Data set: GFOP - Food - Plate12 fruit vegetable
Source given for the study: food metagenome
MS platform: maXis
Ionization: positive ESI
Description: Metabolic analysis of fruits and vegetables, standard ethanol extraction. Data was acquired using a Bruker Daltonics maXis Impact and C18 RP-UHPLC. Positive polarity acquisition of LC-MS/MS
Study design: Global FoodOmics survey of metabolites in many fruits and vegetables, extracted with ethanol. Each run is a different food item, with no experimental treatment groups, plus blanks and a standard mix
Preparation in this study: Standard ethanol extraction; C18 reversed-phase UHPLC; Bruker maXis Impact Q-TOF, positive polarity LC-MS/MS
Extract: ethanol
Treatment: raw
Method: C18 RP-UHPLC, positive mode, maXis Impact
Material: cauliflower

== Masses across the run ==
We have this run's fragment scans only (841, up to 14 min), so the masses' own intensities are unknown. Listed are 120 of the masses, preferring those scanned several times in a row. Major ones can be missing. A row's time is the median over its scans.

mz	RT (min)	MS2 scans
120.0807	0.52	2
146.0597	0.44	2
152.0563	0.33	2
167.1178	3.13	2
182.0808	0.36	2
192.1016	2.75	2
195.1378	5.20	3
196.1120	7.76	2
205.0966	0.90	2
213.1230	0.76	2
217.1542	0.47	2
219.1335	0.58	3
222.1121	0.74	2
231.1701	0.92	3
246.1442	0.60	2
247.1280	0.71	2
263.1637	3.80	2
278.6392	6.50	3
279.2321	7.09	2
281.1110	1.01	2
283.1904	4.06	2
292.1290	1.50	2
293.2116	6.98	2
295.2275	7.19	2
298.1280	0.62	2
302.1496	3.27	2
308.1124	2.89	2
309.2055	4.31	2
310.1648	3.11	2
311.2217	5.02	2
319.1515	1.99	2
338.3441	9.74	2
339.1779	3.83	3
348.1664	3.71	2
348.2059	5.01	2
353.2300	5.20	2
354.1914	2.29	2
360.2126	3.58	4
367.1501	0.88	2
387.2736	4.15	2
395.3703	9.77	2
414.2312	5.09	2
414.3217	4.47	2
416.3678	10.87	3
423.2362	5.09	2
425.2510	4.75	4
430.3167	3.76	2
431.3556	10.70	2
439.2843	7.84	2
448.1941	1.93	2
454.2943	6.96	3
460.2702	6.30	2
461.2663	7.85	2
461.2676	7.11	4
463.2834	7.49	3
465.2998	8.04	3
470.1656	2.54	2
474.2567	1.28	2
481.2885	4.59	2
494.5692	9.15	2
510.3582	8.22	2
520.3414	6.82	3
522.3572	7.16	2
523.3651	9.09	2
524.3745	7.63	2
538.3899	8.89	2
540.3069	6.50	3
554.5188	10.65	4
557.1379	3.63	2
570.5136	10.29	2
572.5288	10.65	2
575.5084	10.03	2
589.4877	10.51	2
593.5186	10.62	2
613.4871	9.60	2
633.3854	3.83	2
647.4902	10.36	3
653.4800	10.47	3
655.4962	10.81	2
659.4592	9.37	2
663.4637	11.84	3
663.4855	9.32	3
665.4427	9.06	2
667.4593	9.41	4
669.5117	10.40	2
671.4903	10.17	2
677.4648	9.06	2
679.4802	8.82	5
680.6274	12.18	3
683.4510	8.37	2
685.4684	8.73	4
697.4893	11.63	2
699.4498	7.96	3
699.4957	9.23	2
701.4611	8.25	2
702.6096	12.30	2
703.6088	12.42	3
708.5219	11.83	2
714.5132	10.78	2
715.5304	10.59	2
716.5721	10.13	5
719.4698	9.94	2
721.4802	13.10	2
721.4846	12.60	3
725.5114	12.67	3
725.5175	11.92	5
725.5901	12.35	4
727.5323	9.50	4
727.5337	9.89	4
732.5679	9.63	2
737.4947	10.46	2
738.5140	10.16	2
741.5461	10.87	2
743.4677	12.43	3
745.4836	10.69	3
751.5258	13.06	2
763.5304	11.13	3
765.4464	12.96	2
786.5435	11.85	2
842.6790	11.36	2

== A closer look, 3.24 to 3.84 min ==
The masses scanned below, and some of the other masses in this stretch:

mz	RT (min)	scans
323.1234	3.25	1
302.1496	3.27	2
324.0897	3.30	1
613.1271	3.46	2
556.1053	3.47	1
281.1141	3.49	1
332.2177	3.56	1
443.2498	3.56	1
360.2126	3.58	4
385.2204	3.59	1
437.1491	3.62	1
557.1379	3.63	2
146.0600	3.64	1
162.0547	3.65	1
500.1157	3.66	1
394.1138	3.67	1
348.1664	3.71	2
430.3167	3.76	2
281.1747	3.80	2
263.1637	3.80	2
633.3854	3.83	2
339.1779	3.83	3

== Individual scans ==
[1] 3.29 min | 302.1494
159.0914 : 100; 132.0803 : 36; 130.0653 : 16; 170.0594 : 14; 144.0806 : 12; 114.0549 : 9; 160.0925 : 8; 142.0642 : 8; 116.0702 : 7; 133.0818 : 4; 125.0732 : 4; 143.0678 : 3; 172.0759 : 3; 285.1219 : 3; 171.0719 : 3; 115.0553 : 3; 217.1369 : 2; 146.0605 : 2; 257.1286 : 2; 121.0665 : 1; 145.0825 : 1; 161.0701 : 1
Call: Formula C16H19N3O3, ion [M+H]+. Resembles trp-pro (NC(Cc1c[nH]c2ccccc12)C(=O)N1CCCC1C(=O)O) but not peak for peak; possibly an isomer. Class: Organic acids and derivatives > Carboxylic acids and derivatives.
Annotated peaks: 132.0803 C9H10N+; 144.0806 C10H10N+; 159.0914 C10H11N2+; 170.0594 C11H8NO+; 257.1286 C15H17N2O2+ (CH3NO lost); 285.1219 C16H17N2O3+ (NH3 lost)

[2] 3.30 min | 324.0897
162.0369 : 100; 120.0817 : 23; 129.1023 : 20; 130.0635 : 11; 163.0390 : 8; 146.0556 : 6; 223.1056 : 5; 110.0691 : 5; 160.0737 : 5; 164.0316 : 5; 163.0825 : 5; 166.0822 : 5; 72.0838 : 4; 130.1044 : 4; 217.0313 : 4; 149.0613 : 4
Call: Precursor loses C6H10O5 to 162.0369. Fragments with one fitting formula: 120.0817 C8H10N+. No formula scored well. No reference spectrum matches.

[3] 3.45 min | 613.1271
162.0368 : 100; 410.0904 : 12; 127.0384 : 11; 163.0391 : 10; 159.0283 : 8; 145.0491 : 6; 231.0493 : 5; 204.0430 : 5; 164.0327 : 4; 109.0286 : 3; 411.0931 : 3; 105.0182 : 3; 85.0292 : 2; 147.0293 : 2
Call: Candidate ion formulas, none certain: C26H26N2NaO14+ 0.13. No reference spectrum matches.

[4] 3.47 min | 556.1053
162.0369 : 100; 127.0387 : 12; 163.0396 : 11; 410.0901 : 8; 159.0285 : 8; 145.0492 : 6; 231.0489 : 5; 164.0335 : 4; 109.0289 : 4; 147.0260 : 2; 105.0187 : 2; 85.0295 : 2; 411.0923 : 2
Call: Candidate ion formulas, none certain: C30H22NO8S+ 0.19. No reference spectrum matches.

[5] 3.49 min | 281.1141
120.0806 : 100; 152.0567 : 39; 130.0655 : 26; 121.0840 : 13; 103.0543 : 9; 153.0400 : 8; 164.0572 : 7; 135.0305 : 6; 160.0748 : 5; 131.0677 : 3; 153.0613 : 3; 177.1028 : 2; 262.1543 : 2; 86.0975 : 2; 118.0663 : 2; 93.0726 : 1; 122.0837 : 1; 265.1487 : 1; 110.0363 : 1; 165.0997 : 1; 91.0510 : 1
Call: Fragments with one fitting formula: 130.0655 C9H8N+, 120.0806 C8H10N+, 103.0543 C8H7+. No formula scored well. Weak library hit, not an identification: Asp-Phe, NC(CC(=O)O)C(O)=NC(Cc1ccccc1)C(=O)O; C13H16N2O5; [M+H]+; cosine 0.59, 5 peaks.

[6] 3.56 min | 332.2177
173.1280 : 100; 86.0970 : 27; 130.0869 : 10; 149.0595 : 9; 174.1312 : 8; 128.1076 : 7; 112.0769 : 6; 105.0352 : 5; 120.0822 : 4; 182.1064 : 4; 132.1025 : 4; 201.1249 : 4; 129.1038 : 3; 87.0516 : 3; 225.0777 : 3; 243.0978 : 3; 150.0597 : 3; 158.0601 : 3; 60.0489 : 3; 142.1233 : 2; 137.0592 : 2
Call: Likely formula C15H29N3O5 ([M+H]+, ion C15H30N3O5+). Confidence 0.95. Likely class: Carboxylic acids and derivatives.
Annotated peaks: 86.0970 C5H12N+; 112.0769 C6H10NO+; 120.0822 C8H10N+; 128.1076 C7H14NO+; 130.0869 C6H12NO2+; 149.0595 C9H9O2+; 173.1280 C8H17N2O2+
Ranked candidates for C15H29N3O5 [M+H]+: Ser-Ile-Ile, CCC(C)C(NC(=O)C(NC(=O)C(N)CO)C(C)CC)C(=O)O: 0.16; Ser-Ile-Leu, CCC(C)C(NC(=O)C(N)CO)C(=O)NC(CC(C)C)C(=O)O: 0.10; Ser-Leu-Leu, CC(C)CC(NC(=O)C(CC(C)C)NC(=O)C(N)CO)C(=O)O: 0.04; Ser-Leu-Ile, CCC(C)C(NC(=O)C(CC(C)C)NC(=O)C(N)CO)C(=O)O: 0.04; something else: 0.66

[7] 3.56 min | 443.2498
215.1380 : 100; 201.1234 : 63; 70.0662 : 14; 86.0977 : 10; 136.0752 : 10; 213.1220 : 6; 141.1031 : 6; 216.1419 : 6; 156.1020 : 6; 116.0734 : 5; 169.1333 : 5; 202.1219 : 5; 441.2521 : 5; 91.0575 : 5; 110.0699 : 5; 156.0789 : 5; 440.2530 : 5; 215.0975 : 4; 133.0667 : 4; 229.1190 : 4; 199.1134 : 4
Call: Likely formula C20H34N4O7 ([M+H]+, ion C20H35N4O7+). Confidence 0.94. Likely class: Polypeptides.
Annotated peaks: 70.0662 C4H8N+; 86.0977 C5H12N+; 136.0752 C8H10NO+; 141.1031 C7H13N2O+; 156.1020 C8H14NO2+; 169.1333 C9H17N2O+; 199.1134 C14H15O+; 201.1234 C9H17N2O3+; 202.1219 C13H16NO+; 213.1220 C10H17N2O3+; 215.0975 C4H15N4O6+; 215.1380 C10H19N2O3+; 229.1190 C10H17N2O4+
Ranked candidates for C20H34N4O7 [M+H]+: CC(C)C(NC(=O)C1CCCN1C(=O)C(NC(=O)C(N)CCC(=O)O)C(C)C)C(=O)O (in silico): 0.20; something else: 0.80

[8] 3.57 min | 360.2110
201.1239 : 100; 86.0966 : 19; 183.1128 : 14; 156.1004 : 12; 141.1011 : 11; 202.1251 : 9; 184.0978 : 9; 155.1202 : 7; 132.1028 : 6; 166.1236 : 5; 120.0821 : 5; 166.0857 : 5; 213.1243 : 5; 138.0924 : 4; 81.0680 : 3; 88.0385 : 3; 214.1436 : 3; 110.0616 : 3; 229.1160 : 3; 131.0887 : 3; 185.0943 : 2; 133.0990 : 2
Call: Likely formula C16H29N3O6 ([M+H]+, ion C16H30N3O6+). Confidence 0.97. Likely class: Polypeptides.
Annotated peaks: 86.0966 C5H12N+; 120.0821 C8H10N+; 132.1028 C6H14NO2+; 141.1011 C7H13N2O+; 166.0857 C9H12NO2+; 166.1236 C10H16NO+; 183.1128 C9H15N2O2+; 184.0978 C9H14NO3+; 201.1239 C9H17N2O3+; 213.1243 C10H17N2O3+
Ranked candidates for C16H29N3O6 [M+H]+: Asp-Ile-Ile, CCC(C)C(NC(=O)C(NC(=O)C(N)CC(=O)O)C(C)CC)C(=O)O: 0.11; Asp-Leu-Ile, CCC(C)C(NC(=O)C(CC(C)C)NC(=O)C(N)CC(=O)O)C(=O)O: 0.08; Asp-Leu-Leu, CC(C)CC(NC(=O)C(CC(C)C)NC(=O)C(N)CC(=O)O)C(=O)O: 0.07; Asp-Ile-Leu, CCC(C)C(NC(=O)C(N)CC(=O)O)C(=O)NC(CC(C)C)C(=O)O: 0.07; something else: 0.67

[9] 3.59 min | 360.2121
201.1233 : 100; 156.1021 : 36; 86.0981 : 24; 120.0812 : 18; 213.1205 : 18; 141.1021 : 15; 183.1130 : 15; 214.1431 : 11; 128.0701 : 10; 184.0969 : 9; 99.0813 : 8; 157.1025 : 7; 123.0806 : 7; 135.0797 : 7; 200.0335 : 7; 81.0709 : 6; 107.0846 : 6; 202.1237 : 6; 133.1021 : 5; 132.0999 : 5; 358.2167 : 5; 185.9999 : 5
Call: Likely formula C16H29N3O6 ([M+H]+, ion C16H30N3O6+). Confidence 0.93. Likely class: Polypeptides. This scan alone may not settle the call.
Annotated peaks: 81.0709 C6H9+; 99.0813 C6H11O+; 107.0846 C8H11+; 120.0812 C8H10N+; 123.0806 C8H11O+; 128.0701 C6H10NO2+; 133.1021 C10H13+; 135.0797 C9H11O+; 141.1021 C7H13N2O+; 156.1021 C8H14NO2+; 183.1130 C9H15N2O2+; 184.0969 C9H14NO3+; 201.1233 C9H17N2O3+; 214.1431 C11H20NO3+
Ranked candidates for C16H29N3O6 [M+H]+: Asp-Ile-Ile, CCC(C)C(NC(=O)C(NC(=O)C(N)CC(=O)O)C(C)CC)C(=O)O: 0.10; Asp-Leu-Ile, CCC(C)C(NC(=O)C(CC(C)C)NC(=O)C(N)CC(=O)O)C(=O)O: 0.07; Asp-Leu-Leu, CC(C)CC(NC(=O)C(CC(C)C)NC(=O)C(N)CC(=O)O)C(=O)O: 0.07; Asp-Ile-Leu, CCC(C)C(NC(=O)C(N)CC(=O)O)C(=O)NC(CC(C)C)C(=O)O: 0.07; something else: 0.69

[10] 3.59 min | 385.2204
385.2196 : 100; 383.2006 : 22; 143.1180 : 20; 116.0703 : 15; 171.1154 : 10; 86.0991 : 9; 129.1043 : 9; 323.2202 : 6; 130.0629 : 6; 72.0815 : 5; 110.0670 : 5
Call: Fragments with one fitting formula: 116.0703 C5H10NO2+, 72.0815 C4H10N+. No formula scored well. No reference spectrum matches.

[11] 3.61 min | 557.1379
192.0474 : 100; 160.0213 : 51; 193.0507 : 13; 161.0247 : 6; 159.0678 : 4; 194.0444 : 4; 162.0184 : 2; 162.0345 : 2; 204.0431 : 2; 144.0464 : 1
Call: Candidate ion formulas, none certain: C24H26N2NaO12+ 0.16. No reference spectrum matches.

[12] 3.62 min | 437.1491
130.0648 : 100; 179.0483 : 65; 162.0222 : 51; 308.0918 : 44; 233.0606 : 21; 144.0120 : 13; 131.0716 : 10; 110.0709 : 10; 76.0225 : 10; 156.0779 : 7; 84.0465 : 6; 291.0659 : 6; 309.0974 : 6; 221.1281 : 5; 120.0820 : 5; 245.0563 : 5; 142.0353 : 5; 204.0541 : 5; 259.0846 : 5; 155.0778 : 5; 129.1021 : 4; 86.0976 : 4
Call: Level 3: C19H24N4O6S | [M+H]+ | O=C(O)CNC(=O)C(CS)NC(=O)CCC(NCc1c[nH]c2ccccc12)C(=O)O or isomer.
Annotated peaks: 76.0225 C2H6NS+; 130.0648 C9H8N+; 142.0353 C2H8NO6+; 144.0120 C5H6NO2S+; 162.0222 C5H8NO3S+

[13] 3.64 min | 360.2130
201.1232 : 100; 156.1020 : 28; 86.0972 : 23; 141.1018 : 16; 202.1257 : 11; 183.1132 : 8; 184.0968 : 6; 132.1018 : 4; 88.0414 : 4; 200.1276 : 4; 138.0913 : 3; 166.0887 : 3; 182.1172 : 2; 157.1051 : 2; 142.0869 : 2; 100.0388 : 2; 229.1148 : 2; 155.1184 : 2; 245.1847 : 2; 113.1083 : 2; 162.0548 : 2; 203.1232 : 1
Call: Likely formula C16H29N3O6 ([M+H]+, ion C16H30N3O6+). Confidence 0.99. Likely class: Polypeptides.
Annotated peaks: 86.0972 C5H12N+; 141.1018 C7H13N2O+; 156.1020 C8H14NO2+; 183.1132 C9H15N2O2+; 184.0968 C9H14NO3+; 201.1232 C9H17N2O3+
Ranked candidates for C16H29N3O6 [M+H]+: Asp-Ile-Ile, CCC(C)C(NC(=O)C(NC(=O)C(N)CC(=O)O)C(C)CC)C(=O)O: 0.11; Asp-Leu-Ile, CCC(C)C(NC(=O)C(CC(C)C)NC(=O)C(N)CC(=O)O)C(=O)O: 0.08; Asp-Leu-Leu, CC(C)CC(NC(=O)C(CC(C)C)NC(=O)C(N)CC(=O)O)C(=O)O: 0.07; Asp-Ile-Leu, CCC(C)C(NC(=O)C(N)CC(=O)O)C(=O)NC(CC(C)C)C(=O)O: 0.07; something else: 0.67

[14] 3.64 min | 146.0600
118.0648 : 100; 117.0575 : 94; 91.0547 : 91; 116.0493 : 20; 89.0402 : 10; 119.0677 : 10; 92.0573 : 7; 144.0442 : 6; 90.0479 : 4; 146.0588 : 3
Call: The ion is C9H8NO+. Confidence 1.00.
Annotated peaks: 91.0547 C7H7+ (C2HNO lost); 116.0493 C8H6N+ (CH2O lost); 118.0648 C8H8N+ (CO lost); 146.0588 C9H8NO+ (precursor)

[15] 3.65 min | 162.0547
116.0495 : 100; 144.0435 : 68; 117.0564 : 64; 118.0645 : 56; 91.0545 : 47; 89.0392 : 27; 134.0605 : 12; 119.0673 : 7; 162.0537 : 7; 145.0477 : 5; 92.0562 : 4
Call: Neutral formula C9H7NO2 ([M+H]+); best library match Indole-3-carboxylic acid, SMILES O=C(O)c1c[nH]c2ccccc12.
Annotated peaks: 89.0392 C7H5+ (C2H3NO2 lost); 91.0545 C7H7+ (C2HNO2 lost); 116.0495 C8H6N+ (CH2O2 lost); 118.0645 C8H8N+ (CO2 lost); 144.0435 C9H6NO+ (H2O lost); 162.0537 C9H8NO2+ (precursor)

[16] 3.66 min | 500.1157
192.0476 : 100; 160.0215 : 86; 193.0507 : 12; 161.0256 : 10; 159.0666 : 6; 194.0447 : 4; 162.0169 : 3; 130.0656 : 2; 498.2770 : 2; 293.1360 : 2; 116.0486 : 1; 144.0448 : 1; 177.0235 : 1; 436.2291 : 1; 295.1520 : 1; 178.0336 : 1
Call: Candidate ion formulas, none certain: C22H23NNaO11+ 0.36. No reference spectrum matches.

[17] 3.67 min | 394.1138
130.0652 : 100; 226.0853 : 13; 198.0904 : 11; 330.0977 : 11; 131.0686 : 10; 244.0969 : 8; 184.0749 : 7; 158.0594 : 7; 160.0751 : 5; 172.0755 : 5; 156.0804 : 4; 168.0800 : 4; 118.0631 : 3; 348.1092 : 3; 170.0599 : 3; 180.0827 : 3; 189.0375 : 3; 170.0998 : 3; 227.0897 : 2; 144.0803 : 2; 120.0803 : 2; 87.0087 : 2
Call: Likely formula C18H19NO9 ([M+H]+, ion C18H20NO9+). Confidence 0.96.
Annotated peaks: 130.0652 C9H8N+; 156.0804 C11H10N+; 158.0594 C10H8NO+; 160.0751 C10H10NO+; 172.0755 C11H10NO+; 184.0749 C12H10NO+; 198.0904 C13H12NO+; 226.0853 C14H12NO2+; 244.0969 C14H14NO3+; 330.0977 C17H16NO6+ (CH2O2 + H2O lost)

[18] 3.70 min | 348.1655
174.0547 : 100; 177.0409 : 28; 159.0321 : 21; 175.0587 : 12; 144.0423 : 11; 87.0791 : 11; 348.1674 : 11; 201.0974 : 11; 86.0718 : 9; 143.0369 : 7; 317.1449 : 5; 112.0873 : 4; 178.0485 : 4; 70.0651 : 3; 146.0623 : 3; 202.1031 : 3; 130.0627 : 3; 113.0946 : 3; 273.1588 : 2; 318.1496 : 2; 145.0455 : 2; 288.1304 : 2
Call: Likely formula C16H21N5O4 ([M+H]+, ion C16H22N5O4+). Confidence 0.98. Likely class: Carboxylic acids and derivatives.
Annotated peaks: 86.0718 C3H8N3+; 112.0873 C5H10N3+; 174.0547 C10H8NO2+; 177.0409 C7H5N4O2+; 201.0974 C7H13N4O3+; 348.1674 C16H22N5O4+ (precursor)

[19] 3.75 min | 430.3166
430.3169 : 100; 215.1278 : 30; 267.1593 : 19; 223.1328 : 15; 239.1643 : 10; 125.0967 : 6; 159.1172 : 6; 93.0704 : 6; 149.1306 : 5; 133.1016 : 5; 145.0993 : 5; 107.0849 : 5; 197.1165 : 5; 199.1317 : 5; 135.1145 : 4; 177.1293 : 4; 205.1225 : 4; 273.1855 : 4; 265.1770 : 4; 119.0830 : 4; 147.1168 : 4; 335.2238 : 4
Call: Fragments with one fitting formula: 159.1172 C12H15+, 147.1168 C11H15+, 133.1016 C10H13+, 93.0704 C7H9+. No formula scored well. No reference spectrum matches.

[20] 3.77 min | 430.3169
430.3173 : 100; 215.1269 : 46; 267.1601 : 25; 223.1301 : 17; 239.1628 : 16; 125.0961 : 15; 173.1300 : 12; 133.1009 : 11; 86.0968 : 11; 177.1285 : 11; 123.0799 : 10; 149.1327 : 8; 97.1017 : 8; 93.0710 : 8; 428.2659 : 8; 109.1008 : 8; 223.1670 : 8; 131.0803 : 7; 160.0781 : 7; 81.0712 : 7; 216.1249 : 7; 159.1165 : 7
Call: Fragments with one fitting formula: 149.1327 C11H17+, 131.0803 C5H11N2O2+, 97.1017 C7H13+, 93.0710 C7H9+, 86.0968 C5H12N+, 81.0712 C6H9+. No formula scored well. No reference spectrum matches.

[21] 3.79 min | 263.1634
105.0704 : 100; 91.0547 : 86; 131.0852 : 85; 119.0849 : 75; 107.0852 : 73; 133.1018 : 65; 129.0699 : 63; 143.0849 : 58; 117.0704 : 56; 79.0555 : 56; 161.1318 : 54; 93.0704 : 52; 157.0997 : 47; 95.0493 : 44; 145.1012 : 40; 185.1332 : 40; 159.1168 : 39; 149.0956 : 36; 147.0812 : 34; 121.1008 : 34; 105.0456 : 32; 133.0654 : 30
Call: The ion is C16H23O3+. Confidence 1.00.
Annotated peaks: 79.0555 C6H7+; 91.0547 C7H7+; 93.0704 C7H9+; 95.0493 C6H7O+; 105.0704 C8H9+; 107.0852 C8H11+; 117.0704 C9H9+; 119.0849 C9H11+; 121.1008 C9H13+; 129.0699 C10H9+; 131.0852 C10H11+; 133.0654 C9H9O+; 133.1018 C10H13+; 143.0849 C11H11+; 145.1012 C11H13+; 147.0812 C10H11O+; 149.0956 C10H13O+; 159.1168 C12H15+; 161.1318 C12H17+; 185.1332 C14H17+ (C2H6O3 lost)

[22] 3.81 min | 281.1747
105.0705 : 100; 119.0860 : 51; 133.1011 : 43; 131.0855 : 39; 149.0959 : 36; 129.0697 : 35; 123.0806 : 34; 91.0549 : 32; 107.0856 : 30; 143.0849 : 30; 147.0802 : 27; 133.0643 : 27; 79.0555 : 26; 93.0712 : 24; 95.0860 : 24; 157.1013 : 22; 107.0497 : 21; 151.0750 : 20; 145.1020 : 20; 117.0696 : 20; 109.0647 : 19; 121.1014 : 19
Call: The ion is C16H25O4+. Confidence 1.00.
Annotated peaks: 79.0555 C6H7+; 91.0549 C7H7+; 93.0712 C7H9+; 95.0860 C7H11+; 105.0705 C8H9+; 107.0497 C7H7O+; 107.0856 C8H11+; 109.0647 C7H9O+; 117.0696 C9H9+; 119.0860 C9H11+; 121.1014 C9H13+; 123.0806 C8H11O+; 129.0697 C10H9+; 131.0855 C10H11+; 133.0643 C9H9O+; 133.1011 C10H13+; 143.0849 C11H11+; 145.1020 C11H13+; 147.0802 C10H11O+; 149.0959 C10H13O+; 151.0750 C9H11O2+

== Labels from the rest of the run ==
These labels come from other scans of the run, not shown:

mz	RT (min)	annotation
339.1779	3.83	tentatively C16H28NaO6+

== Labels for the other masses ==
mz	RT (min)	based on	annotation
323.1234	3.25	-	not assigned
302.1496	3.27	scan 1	tentatively trp-pro or an isomer, C16H19N3O3 [M+H]+
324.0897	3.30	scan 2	not assigned
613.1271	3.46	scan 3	not assigned
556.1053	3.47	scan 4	not assigned
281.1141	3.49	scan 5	not assigned
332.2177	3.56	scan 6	probably C15H29N3O5 [M+H]+
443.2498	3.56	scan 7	probably C20H34N4O7 [M+H]+
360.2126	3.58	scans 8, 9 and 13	probably C16H29N3O6 [M+H]+
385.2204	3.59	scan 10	not assigned
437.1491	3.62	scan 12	tentatively O=C(O)CNC(=O)C(CS)NC(=O)CCC(NCc1c[nH]c2ccccc12)C(=O)O or an isomer, C19H24N4O6S [M+H]+
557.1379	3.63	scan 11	not assigned
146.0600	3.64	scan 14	C9H8NO+
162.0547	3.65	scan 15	putatively Indole-3-carboxylic acid, C9H7NO2 [M+H]+
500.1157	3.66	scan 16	not assigned
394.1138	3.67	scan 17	probably C18H19NO9 [M+H]+
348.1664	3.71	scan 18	probably C16H21N5O4 [M+H]+
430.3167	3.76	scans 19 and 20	not assigned
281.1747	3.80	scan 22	C16H25O4+
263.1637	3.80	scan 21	C16H23O3+
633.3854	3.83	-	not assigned